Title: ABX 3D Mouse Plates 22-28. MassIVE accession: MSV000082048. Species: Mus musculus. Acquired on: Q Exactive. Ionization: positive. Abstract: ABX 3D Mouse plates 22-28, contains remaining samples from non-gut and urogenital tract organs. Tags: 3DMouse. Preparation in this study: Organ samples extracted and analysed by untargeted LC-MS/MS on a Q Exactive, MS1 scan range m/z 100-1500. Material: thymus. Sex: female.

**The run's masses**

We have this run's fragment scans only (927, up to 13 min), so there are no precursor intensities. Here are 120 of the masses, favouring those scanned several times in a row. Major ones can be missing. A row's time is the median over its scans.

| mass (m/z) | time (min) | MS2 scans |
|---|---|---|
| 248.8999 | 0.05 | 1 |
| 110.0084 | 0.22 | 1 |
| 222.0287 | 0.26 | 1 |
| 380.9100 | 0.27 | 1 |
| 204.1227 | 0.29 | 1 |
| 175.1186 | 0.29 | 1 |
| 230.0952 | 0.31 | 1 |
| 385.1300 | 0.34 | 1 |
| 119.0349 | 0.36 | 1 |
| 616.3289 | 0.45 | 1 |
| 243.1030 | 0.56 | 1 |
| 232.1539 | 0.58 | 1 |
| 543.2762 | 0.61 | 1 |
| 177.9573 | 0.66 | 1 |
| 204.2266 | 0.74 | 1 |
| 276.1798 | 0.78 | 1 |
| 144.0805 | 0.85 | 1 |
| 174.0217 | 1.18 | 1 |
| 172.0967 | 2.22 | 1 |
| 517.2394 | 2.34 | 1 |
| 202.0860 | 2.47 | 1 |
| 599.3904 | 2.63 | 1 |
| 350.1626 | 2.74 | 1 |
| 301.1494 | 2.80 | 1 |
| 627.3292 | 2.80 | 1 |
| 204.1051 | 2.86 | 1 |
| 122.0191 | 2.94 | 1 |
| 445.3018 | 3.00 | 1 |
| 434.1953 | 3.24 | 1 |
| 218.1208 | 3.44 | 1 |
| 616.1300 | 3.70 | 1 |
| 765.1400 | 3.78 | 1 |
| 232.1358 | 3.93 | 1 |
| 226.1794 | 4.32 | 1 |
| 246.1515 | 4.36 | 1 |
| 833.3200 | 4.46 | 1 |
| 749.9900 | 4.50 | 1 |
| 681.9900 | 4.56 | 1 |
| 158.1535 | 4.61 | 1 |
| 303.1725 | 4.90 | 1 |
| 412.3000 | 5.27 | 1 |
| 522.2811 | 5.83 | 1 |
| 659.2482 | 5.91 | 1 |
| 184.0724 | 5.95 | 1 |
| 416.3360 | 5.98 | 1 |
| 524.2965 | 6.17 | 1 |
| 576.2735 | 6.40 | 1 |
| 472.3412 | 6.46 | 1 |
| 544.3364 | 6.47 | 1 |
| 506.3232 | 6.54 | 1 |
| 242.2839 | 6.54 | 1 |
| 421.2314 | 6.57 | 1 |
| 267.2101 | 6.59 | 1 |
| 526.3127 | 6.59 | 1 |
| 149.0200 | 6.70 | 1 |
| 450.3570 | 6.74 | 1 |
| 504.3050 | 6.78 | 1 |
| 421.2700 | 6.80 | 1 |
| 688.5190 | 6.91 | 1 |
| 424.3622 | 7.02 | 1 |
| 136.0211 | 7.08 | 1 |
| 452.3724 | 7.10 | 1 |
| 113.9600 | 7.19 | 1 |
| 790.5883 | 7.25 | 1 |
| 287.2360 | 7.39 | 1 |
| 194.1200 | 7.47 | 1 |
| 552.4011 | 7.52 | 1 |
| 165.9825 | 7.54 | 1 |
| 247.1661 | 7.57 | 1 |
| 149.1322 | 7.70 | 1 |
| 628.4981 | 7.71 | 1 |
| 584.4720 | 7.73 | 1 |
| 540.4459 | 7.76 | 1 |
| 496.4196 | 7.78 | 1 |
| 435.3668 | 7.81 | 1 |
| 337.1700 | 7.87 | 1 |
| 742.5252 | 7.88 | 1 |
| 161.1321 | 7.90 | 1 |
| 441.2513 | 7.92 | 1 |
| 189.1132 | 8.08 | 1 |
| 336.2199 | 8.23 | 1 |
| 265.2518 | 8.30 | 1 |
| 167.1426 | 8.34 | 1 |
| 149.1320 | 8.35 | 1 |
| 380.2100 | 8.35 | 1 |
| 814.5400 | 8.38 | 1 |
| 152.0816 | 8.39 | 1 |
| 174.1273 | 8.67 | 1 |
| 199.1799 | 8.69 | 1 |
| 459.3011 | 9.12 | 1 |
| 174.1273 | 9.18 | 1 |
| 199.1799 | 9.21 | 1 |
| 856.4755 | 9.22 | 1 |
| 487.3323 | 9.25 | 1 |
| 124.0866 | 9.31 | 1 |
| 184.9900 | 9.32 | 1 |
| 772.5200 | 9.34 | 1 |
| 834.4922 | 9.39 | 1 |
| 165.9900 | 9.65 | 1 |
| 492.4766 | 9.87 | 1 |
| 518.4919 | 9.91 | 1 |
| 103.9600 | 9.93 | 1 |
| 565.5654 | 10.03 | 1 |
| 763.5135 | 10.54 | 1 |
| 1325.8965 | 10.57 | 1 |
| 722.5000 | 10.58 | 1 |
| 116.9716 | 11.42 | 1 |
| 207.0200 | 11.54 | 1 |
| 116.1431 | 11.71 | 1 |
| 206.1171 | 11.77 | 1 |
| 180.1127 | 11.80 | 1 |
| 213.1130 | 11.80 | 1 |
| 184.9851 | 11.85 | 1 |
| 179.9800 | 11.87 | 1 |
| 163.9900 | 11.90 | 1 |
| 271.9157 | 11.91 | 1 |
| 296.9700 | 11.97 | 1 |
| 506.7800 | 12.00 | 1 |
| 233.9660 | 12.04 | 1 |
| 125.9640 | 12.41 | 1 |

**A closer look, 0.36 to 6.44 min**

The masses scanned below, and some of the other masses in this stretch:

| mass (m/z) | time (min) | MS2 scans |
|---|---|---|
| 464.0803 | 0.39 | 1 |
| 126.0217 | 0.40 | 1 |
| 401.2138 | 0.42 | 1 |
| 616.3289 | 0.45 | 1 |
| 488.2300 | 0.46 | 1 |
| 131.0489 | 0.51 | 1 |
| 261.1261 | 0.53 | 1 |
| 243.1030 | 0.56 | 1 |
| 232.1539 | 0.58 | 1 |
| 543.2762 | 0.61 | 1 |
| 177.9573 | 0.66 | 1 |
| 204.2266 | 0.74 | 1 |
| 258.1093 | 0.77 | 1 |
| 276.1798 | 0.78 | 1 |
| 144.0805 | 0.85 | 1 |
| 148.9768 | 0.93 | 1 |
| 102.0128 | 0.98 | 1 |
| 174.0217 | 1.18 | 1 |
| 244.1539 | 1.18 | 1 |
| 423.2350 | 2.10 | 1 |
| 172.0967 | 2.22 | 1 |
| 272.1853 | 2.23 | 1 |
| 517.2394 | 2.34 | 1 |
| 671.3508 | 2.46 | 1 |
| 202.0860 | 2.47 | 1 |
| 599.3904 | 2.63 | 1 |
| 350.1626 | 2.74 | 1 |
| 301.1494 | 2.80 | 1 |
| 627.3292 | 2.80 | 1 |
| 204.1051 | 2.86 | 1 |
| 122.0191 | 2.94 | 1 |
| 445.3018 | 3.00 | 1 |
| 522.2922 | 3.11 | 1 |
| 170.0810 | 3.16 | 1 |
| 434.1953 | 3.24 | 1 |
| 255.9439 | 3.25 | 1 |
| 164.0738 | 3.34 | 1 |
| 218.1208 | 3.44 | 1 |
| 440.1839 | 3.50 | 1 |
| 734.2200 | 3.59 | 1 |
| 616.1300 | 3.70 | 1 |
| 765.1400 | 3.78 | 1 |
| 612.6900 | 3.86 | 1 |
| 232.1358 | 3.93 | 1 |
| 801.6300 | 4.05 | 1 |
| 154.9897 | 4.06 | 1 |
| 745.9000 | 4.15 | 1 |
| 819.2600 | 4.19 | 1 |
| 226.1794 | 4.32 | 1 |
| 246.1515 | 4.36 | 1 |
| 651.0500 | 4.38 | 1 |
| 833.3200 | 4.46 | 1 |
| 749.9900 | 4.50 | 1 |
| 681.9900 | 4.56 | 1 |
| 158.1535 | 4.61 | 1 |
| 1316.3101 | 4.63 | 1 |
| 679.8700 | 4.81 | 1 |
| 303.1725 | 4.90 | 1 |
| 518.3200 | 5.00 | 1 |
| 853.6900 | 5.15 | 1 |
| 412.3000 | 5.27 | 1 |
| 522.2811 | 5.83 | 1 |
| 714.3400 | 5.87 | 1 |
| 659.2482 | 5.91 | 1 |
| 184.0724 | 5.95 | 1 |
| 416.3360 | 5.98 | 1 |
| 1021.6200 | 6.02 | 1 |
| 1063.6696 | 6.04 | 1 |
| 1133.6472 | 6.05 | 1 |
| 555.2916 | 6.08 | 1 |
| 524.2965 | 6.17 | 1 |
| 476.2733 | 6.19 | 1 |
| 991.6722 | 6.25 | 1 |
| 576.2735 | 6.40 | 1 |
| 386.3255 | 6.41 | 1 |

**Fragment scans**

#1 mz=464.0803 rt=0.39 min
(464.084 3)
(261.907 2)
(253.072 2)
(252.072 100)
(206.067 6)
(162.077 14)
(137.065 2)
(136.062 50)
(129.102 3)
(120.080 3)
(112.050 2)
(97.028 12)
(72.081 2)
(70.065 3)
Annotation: [M+H]+, C14H18N5O11P, O=C(O)CC(Nc1ncnc2c1ncn2C1OC(COP(=O)(O)O)C(O)C1O)C(=O)O, 2-[[9-[(2S,3S,4R,5R)-3,4-dihydroxy-5-(phosphonooxymethyl)oxolan-2-yl]purin-6-yl]amino]butanedioic acid [level 2].
Assigned peaks:
97.028 C5H5O2+
136.062 C5H6N5+ protonated adenine
162.077 C7H8N5+
206.067 C8H8N5O2+
252.072 C9H10N5O4+ (piece *n1cnc2c(NC(CC(=O)O)C(=O)O)ncnc21)
464.084 precursor

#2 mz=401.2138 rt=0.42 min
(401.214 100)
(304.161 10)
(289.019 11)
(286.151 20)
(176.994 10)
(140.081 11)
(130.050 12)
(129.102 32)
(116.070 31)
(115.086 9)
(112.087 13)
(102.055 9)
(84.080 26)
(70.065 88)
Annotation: Ion C16H29N6O6+, likely [M+H]+ of C16H28N6O6; structure open.
Assigned peaks:
70.065 C4H8N+
84.080 C5H10N+
102.055 C4H8NO2+
112.087 C5H10N3+
115.086 C5H11N2O+
116.070 C5H10NO2+
129.102 C6H13N2O+
130.050 C5H8NO3+
140.081 C6H10N3O+
286.151 C11H20N5O4+
304.161 C11H22N5O5+ (loss of C5H7NO)
401.214 precursor

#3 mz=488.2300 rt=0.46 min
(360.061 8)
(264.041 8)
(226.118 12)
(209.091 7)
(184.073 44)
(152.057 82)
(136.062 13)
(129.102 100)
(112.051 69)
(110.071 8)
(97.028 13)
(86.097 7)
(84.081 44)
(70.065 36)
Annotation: Fragments with one fitting formula: 136.062 C5H6N5+, 129.102 C6H13N2O+, 112.051 C4H6N3O+, 110.071 C5H8N3+, 97.028 C5H5O2+, 86.097 C5H12N+, 84.081 C5H10N+, 70.065 C4H8N+.

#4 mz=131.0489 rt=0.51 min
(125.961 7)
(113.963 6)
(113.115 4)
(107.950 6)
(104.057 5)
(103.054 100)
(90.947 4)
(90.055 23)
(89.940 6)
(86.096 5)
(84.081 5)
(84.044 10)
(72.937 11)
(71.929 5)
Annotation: The ion is C9H7O+.
Structure candidates for C9H8O2 [M+H-H2O]+, most likely first:
Cinnamic acid, O=C(O)C=Cc1ccccc1 (0.14)
other (0.86)
Assigned peaks:
103.054 C8H7+ (loss of CO)

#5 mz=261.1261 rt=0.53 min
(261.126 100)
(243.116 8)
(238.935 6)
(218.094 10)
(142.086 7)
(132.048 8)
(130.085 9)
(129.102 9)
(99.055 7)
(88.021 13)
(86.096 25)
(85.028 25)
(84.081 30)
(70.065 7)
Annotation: Ion formula probably C11H21N2O3S+.
Assigned peaks:
70.065 C4H8N+
84.081 C5H10N+
85.028 C4H5O2+
86.096 C5H12N+
88.021 C3H6NS+
99.055 C4H7N2O+
129.102 C6H13N2O+
130.085 C6H12NO2+
132.048 C5H10NOS+
142.086 C7H12NO2+
243.116 C11H19N2O2S+ (loss of H2O)
261.126 precursor

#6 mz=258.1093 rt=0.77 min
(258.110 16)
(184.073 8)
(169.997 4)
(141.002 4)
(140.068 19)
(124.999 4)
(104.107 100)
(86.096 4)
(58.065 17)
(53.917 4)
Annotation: The ion is C8H21NO6P+. Likely class: Glycerophospholipids.
Assigned peaks:
58.065 C3H8N+
104.107 C5H14NO+
184.073 C5H15NO4P+ (loss of C3H6O2)
258.110 precursor

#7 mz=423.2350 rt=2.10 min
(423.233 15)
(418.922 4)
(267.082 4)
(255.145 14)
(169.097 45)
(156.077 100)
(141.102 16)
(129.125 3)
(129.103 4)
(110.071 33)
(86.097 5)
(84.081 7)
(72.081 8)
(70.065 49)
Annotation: Ion C19H31N6O5+, likely [M+H]+ of C19H30N6O5; structure open.
Structure candidates for C19H30N6O5 [M+H]+, most likely first:
CC(NC(=O)C1CCCN1)C(=O)NC(C(=O)NC(Cc1cnc[nH]1)C(=O)O)C(C)C (in silico) (0.13)
CC(N)C(=O)N1CCCC1C(=O)NC(C(=O)NC(Cc1cnc[nH]1)C(=O)O)C(C)C (in silico) (0.08)
other (0.79)
Assigned peaks:
70.065 C4H8N+
72.081 C4H10N+
84.081 C5H10N+
86.097 C5H12N+
110.071 C5H8N3+
141.102 C7H13N2O+
156.077 C6H10N3O2+
169.097 C8H13N2O2+
255.145 C11H19N4O3+
423.233 precursor

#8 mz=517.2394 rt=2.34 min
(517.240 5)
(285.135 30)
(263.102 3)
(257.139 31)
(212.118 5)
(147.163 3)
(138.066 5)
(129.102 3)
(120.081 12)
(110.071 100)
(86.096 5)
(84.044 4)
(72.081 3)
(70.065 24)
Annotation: Ion C24H33N6O7+, likely [M+H]+ of C24H32N6O7; structure open.
Structure candidates for C24H32N6O7 [M+H]+, most likely first:
CC(C)C(NC(=O)C(Cc1ccccc1)NC(=O)C(N)Cc1cnc[nH]1)C(=O)NC(CC(=O)O)C(=O)O (in silico) (0.10)
CC(C)C(NC(=O)C(CC(=O)O)NC(=O)C(Cc1ccccc1)NC(=O)C(N)Cc1cnc[nH]1)C(=O)O (in silico) (0.08)
other (0.82)
Assigned peaks:
70.065 C4H8N+
86.096 C5H12N+
110.071 C5H8N3+
120.081 C8H10N+
138.066 C6H8N3O+
212.118 C13H14N3+
257.139 C14H17N4O+
285.135 C15H17N4O2+
517.240 precursor

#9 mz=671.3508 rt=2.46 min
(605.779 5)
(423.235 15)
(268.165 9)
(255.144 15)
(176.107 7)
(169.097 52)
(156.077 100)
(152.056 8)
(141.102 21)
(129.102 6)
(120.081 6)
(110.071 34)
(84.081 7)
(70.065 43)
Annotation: Ion C32H47N8O8+, likely [M+H]+ of C32H46N8O8; structure open.
Structure candidates for C32H46N8O8 [M+H]+, most likely first:
CC(NC(=O)C1CCCN1C(=O)C(Cc1ccccc1)NC(=O)C(N)C(C)O)C(=O)NC(C(=O)NC(Cc1cnc[nH]1)C(=O)O)C(C)C (in silico) (0.11)
CC(NC(=O)C1CCCN1C(=O)C(NC(=O)C(N)Cc1ccccc1)C(C)O)C(=O)NC(C(=O)NC(Cc1cnc[nH]1)C(=O)O)C(C)C (in silico) (0.04)
other (0.85)
Assigned peaks:
70.065 C4H8N+
84.081 C5H10N+
110.071 C5H8N3+
120.081 C8H10N+
129.102 C6H13N2O+
141.102 C7H13N2O+
156.077 C6H10N3O2+
169.097 C8H13N2O2+
176.107 C11H14NO+
268.165 C13H22N3O3+
423.235 C19H31N6O5+

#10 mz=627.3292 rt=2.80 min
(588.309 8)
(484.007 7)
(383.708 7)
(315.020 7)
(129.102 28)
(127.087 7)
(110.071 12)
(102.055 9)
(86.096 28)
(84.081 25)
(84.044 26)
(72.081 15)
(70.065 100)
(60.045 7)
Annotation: Formula candidates: C31H51N2O9S+ 0.13. Fragments with one fitting formula: 129.102 C6H13N2O+, 110.071 C5H8N3+, 102.055 C4H8NO2+, 86.096 C5H12N+, 84.081 C5H10N+, 84.044 C4H6NO+, 72.081 C4H10N+, 70.065 C4H8N+, 60.045 C2H6NO+.

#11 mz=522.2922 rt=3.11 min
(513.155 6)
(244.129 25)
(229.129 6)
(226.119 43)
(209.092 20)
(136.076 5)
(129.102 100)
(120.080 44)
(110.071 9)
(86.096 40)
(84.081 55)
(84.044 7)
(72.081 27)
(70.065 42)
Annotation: Ion C25H40N5O7+, likely [M+H]+ of C25H39N5O7; structure open.
Structure candidates for C25H39N5O7 [M+H]+, most likely first:
CC(C)CC(NC(=O)C(Cc1ccccc1)NC(=O)C(CCCCN)NC(=O)C(N)CC(=O)O)C(=O)O (in silico) (0.05)
CCC(C)C(NC(=O)C(Cc1ccccc1)NC(=O)C(CCCCN)NC(=O)C(N)CC(=O)O)C(=O)O (in silico) (0.05)
other (0.90)
Assigned peaks:
70.065 C4H8N+
72.081 C4H10N+
84.044 C4H6NO+
84.081 C5H10N+
86.096 C5H12N+
110.071 C5H8N3+
120.080 C8H10N+
129.102 C6H13N2O+
136.076 C8H10NO+
209.092 C10H13N2O3+
226.119 C10H16N3O3+
229.129 C9H17N4O3+
244.129 C10H18N3O4+

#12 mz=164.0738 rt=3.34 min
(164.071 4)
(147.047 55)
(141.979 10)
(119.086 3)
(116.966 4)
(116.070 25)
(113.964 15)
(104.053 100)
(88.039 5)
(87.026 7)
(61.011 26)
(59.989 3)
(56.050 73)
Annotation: Putatively Methionine methyl ester (C6H13NO2S, [M+H]+): C(CSC)C(N)C(=O)OC.
Assigned peaks:
56.050 C3H6N+
61.011 C2H5S+
87.026 C4H7S+ (loss of C2H7NO2)
88.039 C3H6NO2+ (loss of C3H8S)
104.053 C4H10NS+ (loss of C2H4O2)
116.070 C5H10NO2+ (loss of CH4S)
147.047 C6H11O2S+ (loss of NH3)

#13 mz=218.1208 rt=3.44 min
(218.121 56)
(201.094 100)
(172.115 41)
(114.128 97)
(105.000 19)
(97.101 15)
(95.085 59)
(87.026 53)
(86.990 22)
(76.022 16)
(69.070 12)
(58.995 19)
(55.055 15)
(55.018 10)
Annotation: Ion C10H20NO2S+, likely [M+H]+ of C10H19NO2S; structure open. Likely class: Carboxylic acids and derivatives.
Structure candidates for C10H19NO2S [M+H]+, most likely first:
2-hexyl-1,3-thiazolidine-4-carboxylic acid, CCCCCCC1NC(C(=O)O)CS1 (0.38)
other (0.62)
Assigned peaks:
55.018 C3H3O+
55.055 C4H7+
58.995 C2H3S+
69.070 C5H9+
76.022 C2H6NS+
86.990 C3H3OS+
87.026 C4H7S+
95.085 C7H11+
97.101 C7H13+
105.000 C3H5O2S+
114.128 C7H16N+
172.115 C9H18NS+ (loss of CH2O2)
201.094 C10H17O2S+ (loss of NH3)
218.121 precursor

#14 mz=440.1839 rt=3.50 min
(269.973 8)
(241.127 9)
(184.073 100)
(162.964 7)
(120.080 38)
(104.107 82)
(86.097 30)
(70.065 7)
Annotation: Fragments with one fitting formula: 120.080 C8H10N+, 104.107 C5H14NO+, 86.097 C5H12N+, 70.065 C4H8N+.

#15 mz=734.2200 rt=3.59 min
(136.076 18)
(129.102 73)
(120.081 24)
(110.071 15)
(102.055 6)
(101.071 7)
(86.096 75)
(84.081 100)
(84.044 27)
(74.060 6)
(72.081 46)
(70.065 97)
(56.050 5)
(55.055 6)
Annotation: Fragments with one fitting formula: 136.076 C8H10NO+, 129.102 C6H13N2O+, 120.081 C8H10N+, 110.071 C5H8N3+, 102.055 C4H8NO2+, 101.071 C4H9N2O+, 86.096 C5H12N+, 84.081 C5H10N+, 84.044 C4H6NO+, 74.060 C3H8NO+, 72.081 C4H10N+, 70.065 C4H8N+, 55.055 C4H7+.

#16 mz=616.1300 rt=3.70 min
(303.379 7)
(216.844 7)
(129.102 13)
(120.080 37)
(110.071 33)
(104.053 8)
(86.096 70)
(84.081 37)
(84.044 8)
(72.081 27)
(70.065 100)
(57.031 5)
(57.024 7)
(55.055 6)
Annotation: Fragments with one fitting formula: 129.102 C6H13N2O+, 120.080 C8H10N+, 110.071 C5H8N3+, 86.096 C5H12N+, 84.081 C5H10N+, 84.044 C4H6NO+, 72.081 C4H10N+, 70.065 C4H8N+.

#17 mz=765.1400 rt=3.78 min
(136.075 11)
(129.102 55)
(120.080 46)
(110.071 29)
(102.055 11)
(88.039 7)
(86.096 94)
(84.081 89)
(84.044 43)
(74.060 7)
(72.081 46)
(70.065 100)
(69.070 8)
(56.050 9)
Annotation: Fragments with one fitting formula: 136.075 C8H10NO+, 129.102 C6H13N2O+, 120.080 C8H10N+, 110.071 C5H8N3+, 102.055 C4H8NO2+, 88.039 C3H6NO2+, 86.096 C5H12N+, 84.081 C5H10N+, 84.044 C4H6NO+, 74.060 C3H8NO+, 72.081 C4H10N+, 70.065 C4H8N+, 69.070 C5H9+, 56.050 C3H6N+.

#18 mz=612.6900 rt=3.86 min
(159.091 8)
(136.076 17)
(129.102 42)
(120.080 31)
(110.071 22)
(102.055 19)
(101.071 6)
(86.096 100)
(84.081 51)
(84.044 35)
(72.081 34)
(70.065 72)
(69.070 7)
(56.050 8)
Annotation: Fragments with one fitting formula: 159.091 C10H11N2+, 136.076 C8H10NO+, 129.102 C6H13N2O+, 120.080 C8H10N+, 110.071 C5H8N3+, 102.055 C4H8NO2+, 101.071 C4H9N2O+, 86.096 C5H12N+, 84.081 C5H10N+, 84.044 C4H6NO+, 72.081 C4H10N+, 70.065 C4H8N+, 69.070 C5H9+, 56.050 C3H6N+.

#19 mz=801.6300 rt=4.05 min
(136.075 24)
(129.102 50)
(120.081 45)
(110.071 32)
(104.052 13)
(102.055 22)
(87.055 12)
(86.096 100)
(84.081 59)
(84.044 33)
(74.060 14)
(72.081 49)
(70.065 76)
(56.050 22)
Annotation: Fragments with one fitting formula: 136.075 C8H10NO+, 129.102 C6H13N2O+, 120.081 C8H10N+, 110.071 C5H8N3+, 102.055 C4H8NO2+, 87.055 C3H7N2O+, 86.096 C5H12N+, 84.081 C5H10N+, 84.044 C4H6NO+, 74.060 C3H8NO+, 72.081 C4H10N+, 70.065 C4H8N+, 56.050 C3H6N+.

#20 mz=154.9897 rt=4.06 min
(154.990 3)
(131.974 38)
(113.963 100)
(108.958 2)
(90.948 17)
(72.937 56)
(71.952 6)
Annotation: Reads as inorganic or metal-containing ion.

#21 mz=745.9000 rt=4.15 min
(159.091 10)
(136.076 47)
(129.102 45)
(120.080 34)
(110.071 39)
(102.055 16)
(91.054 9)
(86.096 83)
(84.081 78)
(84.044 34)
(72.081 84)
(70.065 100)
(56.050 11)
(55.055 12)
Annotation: Fragments with one fitting formula: 159.091 C10H11N2+, 136.076 C8H10NO+, 129.102 C6H13N2O+, 120.080 C8H10N+, 110.071 C5H8N3+, 102.055 C4H8NO2+, 91.054 C7H7+, 86.096 C5H12N+, 84.081 C5H10N+, 84.044 C4H6NO+, 72.081 C4H10N+, 70.065 C4H8N+, 56.050 C3H6N+, 55.055 C4H7+.

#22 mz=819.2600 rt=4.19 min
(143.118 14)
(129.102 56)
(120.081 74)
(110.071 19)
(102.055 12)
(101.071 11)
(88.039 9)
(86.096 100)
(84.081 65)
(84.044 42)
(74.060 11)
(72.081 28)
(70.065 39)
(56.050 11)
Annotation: Fragments with one fitting formula: 143.118 C7H15N2O+, 129.102 C6H13N2O+, 120.081 C8H10N+, 110.071 C5H8N3+, 102.055 C4H8NO2+, 101.071 C4H9N2O+, 88.039 C3H6NO2+, 86.096 C5H12N+, 84.081 C5H10N+, 84.044 C4H6NO+, 74.060 C3H8NO+, 72.081 C4H10N+, 70.065 C4H8N+, 56.050 C3H6N+.

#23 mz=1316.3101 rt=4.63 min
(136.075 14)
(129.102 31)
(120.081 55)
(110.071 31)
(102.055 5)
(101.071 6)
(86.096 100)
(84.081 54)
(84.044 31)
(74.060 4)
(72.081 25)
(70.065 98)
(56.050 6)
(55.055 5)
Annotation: Fragments with one fitting formula: 136.075 C8H10NO+, 129.102 C6H13N2O+, 120.081 C8H10N+, 110.071 C5H8N3+, 101.071 C4H9N2O+, 86.096 C5H12N+, 84.081 C5H10N+, 84.044 C4H6NO+, 72.081 C4H10N+, 70.065 C4H8N+, 56.050 C3H6N+.

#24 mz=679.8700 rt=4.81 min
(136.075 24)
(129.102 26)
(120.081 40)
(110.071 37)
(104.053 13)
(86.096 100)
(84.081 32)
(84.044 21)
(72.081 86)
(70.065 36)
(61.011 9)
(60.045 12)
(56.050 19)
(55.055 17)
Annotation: Fragments with one fitting formula: 136.075 C8H10NO+, 129.102 C6H13N2O+, 120.081 C8H10N+, 110.071 C5H8N3+, 86.096 C5H12N+, 84.081 C5H10N+, 84.044 C4H6NO+, 72.081 C4H10N+, 70.065 C4H8N+, 60.045 C2H6NO+, 56.050 C3H6N+, 55.055 C4H7+.

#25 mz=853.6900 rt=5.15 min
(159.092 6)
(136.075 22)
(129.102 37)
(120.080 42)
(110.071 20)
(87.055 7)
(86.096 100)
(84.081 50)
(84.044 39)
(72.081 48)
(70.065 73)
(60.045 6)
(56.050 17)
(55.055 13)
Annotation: Fragments with one fitting formula: 159.092 C10H11N2+, 129.102 C6H13N2O+, 120.080 C8H10N+, 110.071 C5H8N3+, 87.055 C3H7N2O+, 86.096 C5H12N+, 84.081 C5H10N+, 84.044 C4H6NO+, 72.081 C4H10N+, 70.065 C4H8N+, 60.045 C2H6NO+, 56.050 C3H6N+, 55.055 C4H7+.

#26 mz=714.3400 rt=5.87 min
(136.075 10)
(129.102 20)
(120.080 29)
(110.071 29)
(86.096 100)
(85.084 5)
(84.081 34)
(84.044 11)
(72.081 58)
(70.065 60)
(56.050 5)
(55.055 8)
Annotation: C38H45FN7O6+ fits the precursor's mass; [M+H]+ of C38H44FN7O6. Structure not assigned.
Assigned peaks:
55.055 C4H7+
56.050 C3H6N+
70.065 C4H8N+
72.081 C4H10N+
84.044 C4H6NO+
84.081 C5H10N+
86.096 C5H12N+
110.071 C5H8N3+
120.080 C8H10N+
129.102 C6H13N2O+

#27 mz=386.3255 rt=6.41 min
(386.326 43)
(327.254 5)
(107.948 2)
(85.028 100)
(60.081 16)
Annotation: The ion is C22H44NO4+.
Assigned peaks:
60.081 C3H10N+
85.028 C4H5O2+
386.326 precursor

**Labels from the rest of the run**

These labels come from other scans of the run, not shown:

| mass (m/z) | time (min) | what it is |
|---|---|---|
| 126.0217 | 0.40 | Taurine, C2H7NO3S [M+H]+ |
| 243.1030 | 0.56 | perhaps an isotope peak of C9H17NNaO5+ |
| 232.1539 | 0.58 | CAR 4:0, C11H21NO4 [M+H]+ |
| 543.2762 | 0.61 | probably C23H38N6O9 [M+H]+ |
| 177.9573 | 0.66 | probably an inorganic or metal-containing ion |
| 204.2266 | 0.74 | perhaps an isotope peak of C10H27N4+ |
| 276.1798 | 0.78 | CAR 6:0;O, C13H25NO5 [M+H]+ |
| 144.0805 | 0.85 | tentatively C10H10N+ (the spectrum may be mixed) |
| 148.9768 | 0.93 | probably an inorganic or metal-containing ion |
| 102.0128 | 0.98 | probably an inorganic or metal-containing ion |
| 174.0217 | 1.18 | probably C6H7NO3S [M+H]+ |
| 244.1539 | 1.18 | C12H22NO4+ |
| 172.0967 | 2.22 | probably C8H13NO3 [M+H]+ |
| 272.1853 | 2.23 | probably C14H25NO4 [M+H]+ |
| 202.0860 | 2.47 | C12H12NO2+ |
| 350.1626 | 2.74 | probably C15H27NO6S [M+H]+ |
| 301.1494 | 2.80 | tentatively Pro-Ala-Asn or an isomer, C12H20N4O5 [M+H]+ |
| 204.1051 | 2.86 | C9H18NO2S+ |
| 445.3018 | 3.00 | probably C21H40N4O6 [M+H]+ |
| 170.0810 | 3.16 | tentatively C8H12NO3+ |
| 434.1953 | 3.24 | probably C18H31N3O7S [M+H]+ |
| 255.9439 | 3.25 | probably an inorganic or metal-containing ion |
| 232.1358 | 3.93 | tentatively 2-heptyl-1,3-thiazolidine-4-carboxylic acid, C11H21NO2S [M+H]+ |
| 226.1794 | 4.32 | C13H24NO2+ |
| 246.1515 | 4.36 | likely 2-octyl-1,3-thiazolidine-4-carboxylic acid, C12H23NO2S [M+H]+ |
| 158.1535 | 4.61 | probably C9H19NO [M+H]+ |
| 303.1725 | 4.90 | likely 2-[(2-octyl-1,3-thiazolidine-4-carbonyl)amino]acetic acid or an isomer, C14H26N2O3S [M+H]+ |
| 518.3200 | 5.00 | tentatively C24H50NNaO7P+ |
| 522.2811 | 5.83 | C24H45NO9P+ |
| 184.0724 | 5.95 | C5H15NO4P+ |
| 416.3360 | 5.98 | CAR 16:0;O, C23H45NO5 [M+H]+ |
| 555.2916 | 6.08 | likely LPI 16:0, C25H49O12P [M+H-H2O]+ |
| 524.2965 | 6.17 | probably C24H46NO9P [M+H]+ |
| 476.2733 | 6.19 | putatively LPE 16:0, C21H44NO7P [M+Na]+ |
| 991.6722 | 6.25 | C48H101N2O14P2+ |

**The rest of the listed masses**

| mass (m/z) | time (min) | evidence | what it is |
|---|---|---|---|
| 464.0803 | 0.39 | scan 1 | putatively 2-[[9-[(2S,3S,4R,5R)-3,4-dihydroxy-5-(phosphonooxymethyl)oxolan-2-yl]purin-6-yl]amino]butanedioic acid, C14H18N5O11P [M+H]+ |
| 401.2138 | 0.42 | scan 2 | probably C16H28N6O6 [M+H]+ |
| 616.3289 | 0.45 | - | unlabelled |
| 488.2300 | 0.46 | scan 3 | unlabelled |
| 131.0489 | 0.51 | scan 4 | C9H7O+ |
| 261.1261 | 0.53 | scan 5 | tentatively C11H21N2O3S+ |
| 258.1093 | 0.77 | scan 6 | C8H21NO6P+ |
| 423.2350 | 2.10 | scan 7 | probably C19H30N6O5 [M+H]+ |
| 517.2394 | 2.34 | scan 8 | probably C24H32N6O7 [M+H]+ |
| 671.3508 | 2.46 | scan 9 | probably C32H46N8O8 [M+H]+ |
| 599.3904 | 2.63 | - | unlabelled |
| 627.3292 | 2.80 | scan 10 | unlabelled |
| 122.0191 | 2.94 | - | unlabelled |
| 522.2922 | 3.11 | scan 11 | probably C25H39N5O7 [M+H]+ |
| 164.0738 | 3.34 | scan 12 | putatively Methionine methyl ester, C6H13NO2S [M+H]+ |
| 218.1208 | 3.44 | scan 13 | probably C10H19NO2S [M+H]+ |
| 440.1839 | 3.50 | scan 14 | unlabelled |
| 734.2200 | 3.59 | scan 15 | unlabelled |
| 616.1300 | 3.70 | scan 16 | unlabelled |
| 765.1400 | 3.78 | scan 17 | unlabelled |
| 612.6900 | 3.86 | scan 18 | unlabelled |
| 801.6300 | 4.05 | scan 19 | unlabelled |
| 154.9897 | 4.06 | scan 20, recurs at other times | probably an inorganic or metal-containing ion (perhaps background, or a peak's tail) |
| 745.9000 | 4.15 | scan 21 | unlabelled |
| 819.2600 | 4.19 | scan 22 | unlabelled |
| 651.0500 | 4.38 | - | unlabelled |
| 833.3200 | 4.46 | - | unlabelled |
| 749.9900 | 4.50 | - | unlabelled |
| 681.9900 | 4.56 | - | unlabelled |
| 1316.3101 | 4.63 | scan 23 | unlabelled |
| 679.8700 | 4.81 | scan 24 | unlabelled |
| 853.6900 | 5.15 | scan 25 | unlabelled |
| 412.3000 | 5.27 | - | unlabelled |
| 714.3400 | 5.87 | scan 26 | probably C38H44FN7O6 [M+H]+ |
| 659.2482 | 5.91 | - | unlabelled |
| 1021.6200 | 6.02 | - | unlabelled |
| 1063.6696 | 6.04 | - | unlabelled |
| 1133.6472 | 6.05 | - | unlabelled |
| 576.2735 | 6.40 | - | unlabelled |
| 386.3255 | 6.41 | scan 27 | C22H44NO4+ |